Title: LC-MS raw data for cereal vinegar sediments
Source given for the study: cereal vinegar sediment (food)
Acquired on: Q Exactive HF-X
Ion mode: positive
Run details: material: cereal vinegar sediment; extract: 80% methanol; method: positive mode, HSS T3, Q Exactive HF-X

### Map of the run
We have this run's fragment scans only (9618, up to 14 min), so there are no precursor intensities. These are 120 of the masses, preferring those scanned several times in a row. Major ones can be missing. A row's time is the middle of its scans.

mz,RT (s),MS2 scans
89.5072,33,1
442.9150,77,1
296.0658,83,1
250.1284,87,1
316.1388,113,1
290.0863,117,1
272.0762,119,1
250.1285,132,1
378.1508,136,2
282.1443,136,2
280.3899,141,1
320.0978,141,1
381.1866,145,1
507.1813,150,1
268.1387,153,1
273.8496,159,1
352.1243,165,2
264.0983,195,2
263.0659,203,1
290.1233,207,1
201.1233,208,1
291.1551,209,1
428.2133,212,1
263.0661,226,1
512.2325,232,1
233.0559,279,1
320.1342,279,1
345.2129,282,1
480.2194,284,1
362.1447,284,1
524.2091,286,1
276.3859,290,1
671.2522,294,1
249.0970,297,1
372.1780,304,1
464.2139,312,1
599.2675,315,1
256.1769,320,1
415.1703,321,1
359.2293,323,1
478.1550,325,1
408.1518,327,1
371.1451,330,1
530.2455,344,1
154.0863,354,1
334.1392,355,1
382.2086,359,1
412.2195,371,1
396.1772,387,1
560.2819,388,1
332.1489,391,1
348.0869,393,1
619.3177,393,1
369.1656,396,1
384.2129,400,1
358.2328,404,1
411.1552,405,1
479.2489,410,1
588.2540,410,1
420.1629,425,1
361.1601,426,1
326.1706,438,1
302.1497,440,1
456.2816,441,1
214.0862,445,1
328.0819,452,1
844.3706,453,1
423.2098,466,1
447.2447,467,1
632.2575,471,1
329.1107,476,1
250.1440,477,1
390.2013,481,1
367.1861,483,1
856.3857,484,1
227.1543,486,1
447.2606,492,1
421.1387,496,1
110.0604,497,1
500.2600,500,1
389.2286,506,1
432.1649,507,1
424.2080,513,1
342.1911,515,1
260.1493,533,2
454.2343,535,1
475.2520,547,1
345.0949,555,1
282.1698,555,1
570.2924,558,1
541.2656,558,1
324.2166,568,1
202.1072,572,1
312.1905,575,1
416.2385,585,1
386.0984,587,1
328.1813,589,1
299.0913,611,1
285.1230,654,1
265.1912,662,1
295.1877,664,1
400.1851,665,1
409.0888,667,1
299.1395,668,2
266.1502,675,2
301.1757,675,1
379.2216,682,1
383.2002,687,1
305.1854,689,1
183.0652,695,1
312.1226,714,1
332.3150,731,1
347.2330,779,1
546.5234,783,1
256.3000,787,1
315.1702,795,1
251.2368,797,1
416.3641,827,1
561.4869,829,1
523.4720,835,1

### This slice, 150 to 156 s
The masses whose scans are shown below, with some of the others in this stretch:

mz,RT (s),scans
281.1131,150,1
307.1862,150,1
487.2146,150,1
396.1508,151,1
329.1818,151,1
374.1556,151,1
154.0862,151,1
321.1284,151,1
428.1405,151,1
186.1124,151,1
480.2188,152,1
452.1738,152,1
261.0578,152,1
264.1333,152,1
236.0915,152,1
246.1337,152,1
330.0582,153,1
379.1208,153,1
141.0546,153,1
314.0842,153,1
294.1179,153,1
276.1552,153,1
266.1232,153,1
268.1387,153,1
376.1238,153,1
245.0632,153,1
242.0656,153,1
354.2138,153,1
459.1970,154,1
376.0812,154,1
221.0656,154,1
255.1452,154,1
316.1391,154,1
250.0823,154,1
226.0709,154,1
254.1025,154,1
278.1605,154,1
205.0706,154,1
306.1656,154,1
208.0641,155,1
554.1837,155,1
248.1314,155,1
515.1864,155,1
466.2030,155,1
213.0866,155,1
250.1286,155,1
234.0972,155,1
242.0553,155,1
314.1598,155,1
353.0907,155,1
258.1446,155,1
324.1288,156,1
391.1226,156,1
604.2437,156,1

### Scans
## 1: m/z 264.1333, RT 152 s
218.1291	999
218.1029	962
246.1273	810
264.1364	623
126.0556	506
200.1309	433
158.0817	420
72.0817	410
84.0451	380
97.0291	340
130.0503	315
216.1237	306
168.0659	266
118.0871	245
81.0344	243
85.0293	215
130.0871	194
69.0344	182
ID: Neutral losses: CH2O2 to 218.1291. Small ions: 158.0817 C7H12NO3+, 130.0871 C6H12NO2+, 130.0503 C5H8NO3+, 126.0556 C6H8NO2+, 118.0871 C5H12NO2+, 97.0291 C5H5O2+, 85.0293 C4H5O2+, 84.0451 C4H6NO+, 81.0344 C5H5O+, 72.0817 C4H10N+, 69.0344 C4H5O+. Commonly read as 84.0451 (glutamate or glutamine fragment), though other structures fit.

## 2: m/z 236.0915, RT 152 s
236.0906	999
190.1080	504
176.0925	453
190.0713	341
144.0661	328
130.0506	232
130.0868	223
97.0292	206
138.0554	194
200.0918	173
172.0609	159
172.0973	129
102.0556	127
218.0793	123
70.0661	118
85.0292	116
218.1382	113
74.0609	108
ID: Small ions: 144.0661 C6H10NO3+, 138.0554 C7H8NO2+, 130.0868 C6H12NO2+, 130.0506 C5H8NO3+, 102.0556 C4H8NO2+, 97.0292 C5H5O2+, 85.0292 C4H5O2+, 74.0609 C3H8NO+, 70.0661 C4H8N+. Commonly read as 70.0661 (proline immonium), though other structures fit.

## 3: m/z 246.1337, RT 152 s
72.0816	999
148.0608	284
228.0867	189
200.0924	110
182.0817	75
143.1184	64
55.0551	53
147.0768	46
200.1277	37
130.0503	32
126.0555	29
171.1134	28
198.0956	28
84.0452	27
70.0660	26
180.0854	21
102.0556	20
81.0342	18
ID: Ion C11H20NO5+, likely [M+H]+ of C11H19NO5; structure open. Class: Carboxylic acids and derivatives.
Assigned peaks: 200.0924 C9H14NO4+ (C2H6O lost) | 182.0817 C9H12NO3+ | 148.0608 C5H10NO4+ (C6H10O lost) | 72.0816 C4H10N+ | 55.0551 C4H7+

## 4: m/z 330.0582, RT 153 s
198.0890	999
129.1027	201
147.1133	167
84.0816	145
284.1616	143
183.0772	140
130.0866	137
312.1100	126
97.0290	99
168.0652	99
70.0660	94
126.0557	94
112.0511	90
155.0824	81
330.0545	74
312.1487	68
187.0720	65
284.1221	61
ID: Small ions: 130.0866 C6H12NO2+, 129.1027 C6H13N2O+, 126.0557 C6H8NO2+, 112.0511 C4H6N3O+, 97.0290 C5H5O2+, 84.0816 C5H10N+, 70.0660 C4H8N+.

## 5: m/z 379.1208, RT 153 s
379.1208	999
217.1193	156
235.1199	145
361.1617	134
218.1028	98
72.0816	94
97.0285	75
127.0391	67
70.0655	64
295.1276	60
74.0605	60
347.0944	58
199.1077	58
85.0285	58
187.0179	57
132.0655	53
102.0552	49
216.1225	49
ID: Small ions: 132.0655 C5H10NO3+, 102.0552 C4H8NO2+, 85.0285 C4H5O2+, 74.0605 C3H8NO+, 72.0816 C4H10N+, 70.0655 C4H8N+. Commonly read as 70.0655 (proline immonium), though other structures fit.

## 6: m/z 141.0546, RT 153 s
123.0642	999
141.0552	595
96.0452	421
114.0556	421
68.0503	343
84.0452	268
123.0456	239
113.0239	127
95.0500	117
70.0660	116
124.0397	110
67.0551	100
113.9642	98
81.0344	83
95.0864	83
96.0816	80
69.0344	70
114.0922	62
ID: Neutral losses: H2O to 123.0456, C2H4 to 113.0239, CH2O2 to 95.0500. Small ions: 113.0239 C5H5O3+, 96.0452 C5H6NO+, 95.0500 C6H7O+, 84.0452 C4H6NO+, 81.0344 C5H5O+, 69.0344 C4H5O+, 68.0503 C4H6N+, 67.0551 C5H7+. Commonly read as 84.0452 (glutamate or glutamine fragment), though other structures fit.

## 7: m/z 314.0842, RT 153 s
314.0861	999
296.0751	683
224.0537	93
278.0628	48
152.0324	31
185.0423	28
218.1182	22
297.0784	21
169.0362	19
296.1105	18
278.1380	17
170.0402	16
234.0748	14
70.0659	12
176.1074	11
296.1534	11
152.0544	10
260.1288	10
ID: [M+Na]+ of C11H17NO8; a weak lead is N-Fructosyl pyroglutamate, O=C(O)C1CCC(=O)N1CC1(O)OC(CO)C(O)C1O or something close to it.
Assigned peaks: 314.0861 precursor | 296.0751 C11H15NNaO7+ (H2O lost) | 224.0537 C8H11NNaO5+ (C3H6O3 lost) | 185.0423 C6H10NaO5+ | 152.0324 C5H7NNaO3+
Possible structures for C11H17NO8 [M+Na]+ (probability): N-Fructosyl pyroglutamate, O=C(O)C1CCC(=O)N1CC1(O)OC(CO)C(O)C1O 0.18 | O=C(O)C1CCC(=O)N1CC1(O)OCC(O)C(O)C1O 0.09 | not listed 0.73

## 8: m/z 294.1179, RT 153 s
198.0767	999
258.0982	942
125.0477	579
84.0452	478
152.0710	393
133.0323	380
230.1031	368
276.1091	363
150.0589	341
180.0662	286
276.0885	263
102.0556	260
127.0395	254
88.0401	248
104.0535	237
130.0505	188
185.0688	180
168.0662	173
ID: Best ion formula, uncertain: C11H20NO8+.
Assigned peaks: 276.1091 C11H18NO7+ (H2O lost) | 258.0982 C11H16NO6+ (2 H2O lost) | 230.1031 C10H16NO5+ (CH2O2 + H2O lost) | 198.0767 C9H12NO4+ | 185.0688 C8H11NO4+• | 180.0662 C9H10NO3+ | 168.0662 C8H10NO3+ | 152.0710 C8H10NO2+ | 130.0505 C5H8NO3+ | 127.0395 C6H7O3+ | 125.0477 C6H7NO2+• | 102.0556 C4H8NO2+ | 88.0401 C3H6NO2+ | 84.0452 C4H6NO+
Possible structures for C11H19NO8 [M+H]+ (probability): CC(=O)NC1C(O)CC(O)(C(=O)O)OC1C(O)C(C)O 0.15 | CC(=O)NC1C(O)OC(COC(=O)C(C)O)C(O)C1O 0.10 | CC(=O)NC1C(O)CC(O)(C(=O)O)OC1C(O)CCO 0.06 | not listed 0.69

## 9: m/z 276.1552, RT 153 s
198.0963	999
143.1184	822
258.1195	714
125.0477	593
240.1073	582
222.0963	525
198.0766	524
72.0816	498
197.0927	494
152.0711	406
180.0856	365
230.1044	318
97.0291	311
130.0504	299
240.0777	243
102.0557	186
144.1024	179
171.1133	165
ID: Small ions: 144.1024 C7H14NO2+, 143.1184 C7H15N2O+, 130.0504 C5H8NO3+, 102.0557 C4H8NO2+, 97.0291 C5H5O2+, 72.0816 C4H10N+.

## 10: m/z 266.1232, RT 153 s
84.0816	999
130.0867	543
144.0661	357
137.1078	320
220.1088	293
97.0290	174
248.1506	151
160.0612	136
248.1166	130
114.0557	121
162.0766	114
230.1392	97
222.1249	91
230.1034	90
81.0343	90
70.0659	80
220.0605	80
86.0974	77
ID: Best ion formula, uncertain: C10H20NO7+. The call may need more than this one scan.
Assigned peaks: 230.1034 C10H16NO5+ (2 H2O lost) | 162.0766 C6H12NO4+ | 160.0612 C6H10NO4+ | 144.0661 C6H10NO3+ | 130.0867 C6H12NO2+ | 114.0557 C5H8NO2+ | 97.0290 C5H5O2+ | 86.0974 C5H12N+ | 84.0816 C5H10N+ | 81.0343 C5H5O+ | 70.0659 C4H8N+

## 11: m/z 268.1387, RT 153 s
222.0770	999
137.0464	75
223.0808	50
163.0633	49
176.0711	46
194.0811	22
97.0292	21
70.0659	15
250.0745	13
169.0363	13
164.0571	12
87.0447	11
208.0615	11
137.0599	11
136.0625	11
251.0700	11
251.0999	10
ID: Best ion formula, uncertain: C10H22NO7+. Another ion of the same compound would help confirm this. Some main peaks are unassigned, so the spectrum may be mixed.

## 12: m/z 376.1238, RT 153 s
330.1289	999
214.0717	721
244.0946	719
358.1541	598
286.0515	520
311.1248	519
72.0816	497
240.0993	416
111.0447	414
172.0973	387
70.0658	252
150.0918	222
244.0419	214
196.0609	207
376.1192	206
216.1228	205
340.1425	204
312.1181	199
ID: Neutral losses: C6H10O5 to 214.0717, C6H12O6 to 196.0609. Small ions: 150.0918 C9H12NO+, 111.0447 C6H7O2+, 72.0816 C4H10N+, 70.0658 C4H8N+. Commonly read as 70.0658 (proline immonium), though other structures fit. Ranked ion formulas (unconfirmed): C12H24N3NaO7P+ 0.21.

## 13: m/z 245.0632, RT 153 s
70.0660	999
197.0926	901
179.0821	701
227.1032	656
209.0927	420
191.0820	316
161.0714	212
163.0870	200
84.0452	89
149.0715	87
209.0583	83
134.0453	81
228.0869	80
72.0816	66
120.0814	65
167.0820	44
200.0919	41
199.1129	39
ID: Unknown.

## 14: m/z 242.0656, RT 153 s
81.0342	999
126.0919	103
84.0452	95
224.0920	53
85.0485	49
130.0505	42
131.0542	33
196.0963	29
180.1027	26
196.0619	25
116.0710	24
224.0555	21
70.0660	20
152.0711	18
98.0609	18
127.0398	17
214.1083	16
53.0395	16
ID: Ion C10H12NO6+, likely [M+H]+ of C10H11NO6; structure open.
Assigned peaks: 130.0505 C5H8NO3+ | 126.0919 C7H12NO+ | 84.0452 C4H6NO+ | 81.0342 C5H5O+

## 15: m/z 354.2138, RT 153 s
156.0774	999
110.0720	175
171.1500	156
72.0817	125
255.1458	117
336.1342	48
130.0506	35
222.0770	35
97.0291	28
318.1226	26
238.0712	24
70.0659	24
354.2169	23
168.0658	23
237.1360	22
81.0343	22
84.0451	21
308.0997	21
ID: [M+H]+ of C16H27N5O4; a weak lead is CC(C)C(N)C(=O)NC(C(=O)NC(Cc1cnc[nH]1)C(=O)O)C(C)C or something close to it.
Assigned peaks: 354.2169 precursor | 255.1458 C11H19N4O3+ (C5H9NO lost) | 171.1500 C9H19N2O+ | 156.0774 C6H10N3O2+ | 110.0720 C5H8N3+ | 72.0817 C4H10N+
Possible structures for C16H27N5O4 [M+H]+ (probability): CC(C)C(N)C(=O)NC(C(=O)NC(Cc1cnc[nH]1)C(=O)O)C(C)C 0.25 | not listed 0.75

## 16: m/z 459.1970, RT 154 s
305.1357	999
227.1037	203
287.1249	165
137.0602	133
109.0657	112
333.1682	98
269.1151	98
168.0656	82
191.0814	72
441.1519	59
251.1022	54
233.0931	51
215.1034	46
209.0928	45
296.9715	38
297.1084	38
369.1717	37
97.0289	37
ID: Small ions: 109.0657 C7H9O+.

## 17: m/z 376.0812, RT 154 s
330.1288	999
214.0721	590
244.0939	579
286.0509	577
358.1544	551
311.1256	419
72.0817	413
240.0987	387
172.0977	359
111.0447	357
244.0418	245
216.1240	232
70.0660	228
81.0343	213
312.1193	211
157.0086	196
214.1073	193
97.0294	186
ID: Small ions: 172.0977 C8H14NO3+, 111.0447 C6H7O2+, 97.0294 C5H5O2+, 81.0343 C5H5O+, 72.0817 C4H10N+, 70.0660 C4H8N+. Commonly read as 70.0660 (proline immonium), though other structures fit.

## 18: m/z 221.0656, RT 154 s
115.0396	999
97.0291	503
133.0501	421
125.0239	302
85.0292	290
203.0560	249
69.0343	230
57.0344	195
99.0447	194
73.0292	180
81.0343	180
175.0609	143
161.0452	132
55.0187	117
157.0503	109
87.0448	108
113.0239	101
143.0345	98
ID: Level 3: related to the [M+H]+ ion of Glucono-1,5-lactone, O=C1OC(CO)C(O)C(O)C1O, with +C2H2O (+42.0106 Da). (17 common, 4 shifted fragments) Formula C8H12O7, [M+H]+. The scaffold is a hypothesis.
Assigned peaks: 175.0609 C7H11O5+ (CH2O2 lost) | 157.0503 C7H9O4+ (CH2O2 + H2O lost) | 143.0345 C6H7O4+ (C2H6O3 lost) | 133.0501 C5H9O4+ (C3H4O3 lost) | 125.0239 C6H5O3+ | 115.0396 C5H7O3+ | 113.0239 C5H5O3+ | 99.0447 C5H7O2+ | 97.0291 C5H5O2+ | 87.0448 C4H7O2+ | 85.0292 C4H5O2+ | 81.0343 C5H5O+ | 73.0292 C3H5O2+ | 69.0343 C4H5O+ | 57.0344 C3H5O+ | 55.0187 C3H3O+

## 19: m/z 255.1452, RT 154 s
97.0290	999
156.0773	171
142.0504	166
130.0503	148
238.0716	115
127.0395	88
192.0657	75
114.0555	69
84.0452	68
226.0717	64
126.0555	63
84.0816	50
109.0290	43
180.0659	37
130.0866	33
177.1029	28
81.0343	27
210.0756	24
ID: Ion C11H19N4O3+, likely [M+H]+ of C11H18N4O3; structure open.
Assigned peaks: 156.0773 C6H10N3O2+ (C5H9NO lost) | 142.0504 C6H8NO3+ | 130.0503 C5H8NO3+ | 127.0395 C6H7O3+ | 126.0555 C6H8NO2+ | 114.0555 C5H8NO2+ | 109.0290 C6H5O2+ | 97.0290 C5H5O2+ | 84.0816 C5H10N+ | 84.0452 C4H6NO+

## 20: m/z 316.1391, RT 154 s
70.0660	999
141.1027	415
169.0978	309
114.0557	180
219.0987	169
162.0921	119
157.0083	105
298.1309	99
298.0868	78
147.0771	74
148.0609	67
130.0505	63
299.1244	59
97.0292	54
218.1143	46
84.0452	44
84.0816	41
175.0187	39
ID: Best ion formula, uncertain: C14H22NO7+. This scan alone may not settle the call.
Assigned peaks: 298.1309 C14H20NO6+ (H2O lost) | 162.0921 C10H12NO+ | 148.0609 C5H10NO4+ | 130.0505 C5H8NO3+ | 114.0557 C5H8NO2+ | 97.0292 C5H5O2+ | 84.0816 C5H10N+ | 84.0452 C4H6NO+ | 70.0660 C4H8N+

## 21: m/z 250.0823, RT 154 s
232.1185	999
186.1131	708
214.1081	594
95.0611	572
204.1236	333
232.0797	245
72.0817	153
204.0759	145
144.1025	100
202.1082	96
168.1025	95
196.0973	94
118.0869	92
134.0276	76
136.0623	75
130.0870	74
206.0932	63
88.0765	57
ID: Small ions: 130.0870 C6H12NO2+, 118.0869 C5H12NO2+, 95.0611 C5H7N2+, 88.0765 C4H10NO+, 72.0817 C4H10N+.

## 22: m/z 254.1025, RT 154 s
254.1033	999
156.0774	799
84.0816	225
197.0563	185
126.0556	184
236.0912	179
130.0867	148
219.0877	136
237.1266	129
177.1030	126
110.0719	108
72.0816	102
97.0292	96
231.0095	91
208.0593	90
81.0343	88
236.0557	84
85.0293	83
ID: Best ion formula, uncertain: C12H16NO5+.

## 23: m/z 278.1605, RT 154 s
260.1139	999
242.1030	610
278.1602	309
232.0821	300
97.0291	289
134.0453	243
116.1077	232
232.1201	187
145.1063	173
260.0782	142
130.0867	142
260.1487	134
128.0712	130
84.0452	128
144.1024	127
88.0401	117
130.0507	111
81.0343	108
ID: Neutral losses: C2H6O to 232.1201, C6H10O5 to 116.1077. Small ions: 144.1024 C7H14NO2+, 130.0867 C6H12NO2+, 130.0507 C5H8NO3+, 128.0712 C6H10NO2+, 116.1077 C6H14NO+, 88.0401 C3H6NO2+, 84.0452 C4H6NO+.

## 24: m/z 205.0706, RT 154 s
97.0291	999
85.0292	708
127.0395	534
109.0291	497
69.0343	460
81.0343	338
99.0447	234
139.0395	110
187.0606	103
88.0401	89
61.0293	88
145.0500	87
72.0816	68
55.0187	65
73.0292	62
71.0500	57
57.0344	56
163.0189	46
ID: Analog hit: N-Acetyl-D-Mannosamine | CC(O)=NC(C=O)C(O)C(O)C(O)CO | [M+H-H2O]+ | delta +0.9840 | +O -HN. (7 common, 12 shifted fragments) Ion formula C8H13O6+. Treat the relationship as a lead only.
Assigned peaks: 145.0500 C6H9O4+ (C2H4O2 lost) | 139.0395 C7H7O3+ | 127.0395 C6H7O3+ (C2H6O3 lost) | 109.0291 C6H5O2+ | 99.0447 C5H7O2+ | 97.0291 C5H5O2+ | 85.0292 C4H5O2+ | 81.0343 C5H5O+ | 73.0292 C3H5O2+ | 71.0500 C4H7O+ | 69.0343 C4H5O+ | 61.0293 C2H5O2+ | 57.0344 C3H5O+ | 55.0187 C3H3O+

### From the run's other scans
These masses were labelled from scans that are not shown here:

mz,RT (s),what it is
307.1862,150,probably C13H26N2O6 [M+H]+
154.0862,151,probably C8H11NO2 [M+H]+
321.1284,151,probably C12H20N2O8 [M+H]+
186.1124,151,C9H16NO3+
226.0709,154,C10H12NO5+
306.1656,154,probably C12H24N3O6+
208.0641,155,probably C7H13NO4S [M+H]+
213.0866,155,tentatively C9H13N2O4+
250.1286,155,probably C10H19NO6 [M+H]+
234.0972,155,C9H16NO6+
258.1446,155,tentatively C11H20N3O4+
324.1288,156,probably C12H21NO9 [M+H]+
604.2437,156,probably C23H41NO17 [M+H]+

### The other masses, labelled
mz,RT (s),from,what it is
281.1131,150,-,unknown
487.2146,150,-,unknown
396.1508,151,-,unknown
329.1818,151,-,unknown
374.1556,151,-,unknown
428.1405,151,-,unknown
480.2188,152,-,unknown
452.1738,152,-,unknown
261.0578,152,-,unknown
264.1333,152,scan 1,unknown
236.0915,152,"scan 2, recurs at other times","unknown (perhaps background, or a peak's tail)"
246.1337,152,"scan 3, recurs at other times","probably C11H19NO5 [M+H]+ (perhaps background, or a peak's tail)"
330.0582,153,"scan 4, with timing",probably [M+K]+ of the molecule that gives 314.0842 (tentatively N-Fructosyl pyroglutamate or an isomer)
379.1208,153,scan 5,unknown
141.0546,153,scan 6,unknown
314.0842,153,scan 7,"tentatively N-Fructosyl pyroglutamate or an isomer, C11H17NO8 [M+Na]+"
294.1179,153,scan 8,tentatively C11H20NO8+
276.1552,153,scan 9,unknown
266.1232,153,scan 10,tentatively C10H20NO7+
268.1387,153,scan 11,tentatively C10H22NO7+ (the spectrum may be mixed)
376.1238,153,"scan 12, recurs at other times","unknown (perhaps background, or a peak's tail)"
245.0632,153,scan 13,unknown
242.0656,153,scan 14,probably C10H11NO6 [M+H]+
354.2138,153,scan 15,"tentatively CC(C)C(N)C(=O)NC(C(=O)NC(Cc1cnc[nH]1)C(=O)O)C(C)C or an isomer, C16H27N5O4 [M+H]+"
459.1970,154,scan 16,unknown
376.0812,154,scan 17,unknown
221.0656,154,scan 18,probably C8H12O7 [M+H]+
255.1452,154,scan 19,probably C11H18N4O3 [M+H]+
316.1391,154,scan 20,tentatively C14H22NO7+
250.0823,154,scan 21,unknown
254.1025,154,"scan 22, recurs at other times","tentatively C12H16NO5+ (perhaps background, or a peak's tail)"
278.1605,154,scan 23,unknown
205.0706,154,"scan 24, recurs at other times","C8H13O6+ (perhaps background, or a peak's tail)"
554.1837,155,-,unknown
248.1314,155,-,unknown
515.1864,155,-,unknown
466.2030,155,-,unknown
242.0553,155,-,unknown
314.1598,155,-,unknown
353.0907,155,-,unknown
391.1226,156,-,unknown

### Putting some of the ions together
- At 153 s, 2 masses probably come from one molecule, tentatively N-Fructosyl pyroglutamate or an isomer (C11H17NO8): 314.0842 [M+Na]+ and 330.0582 [M+K]+.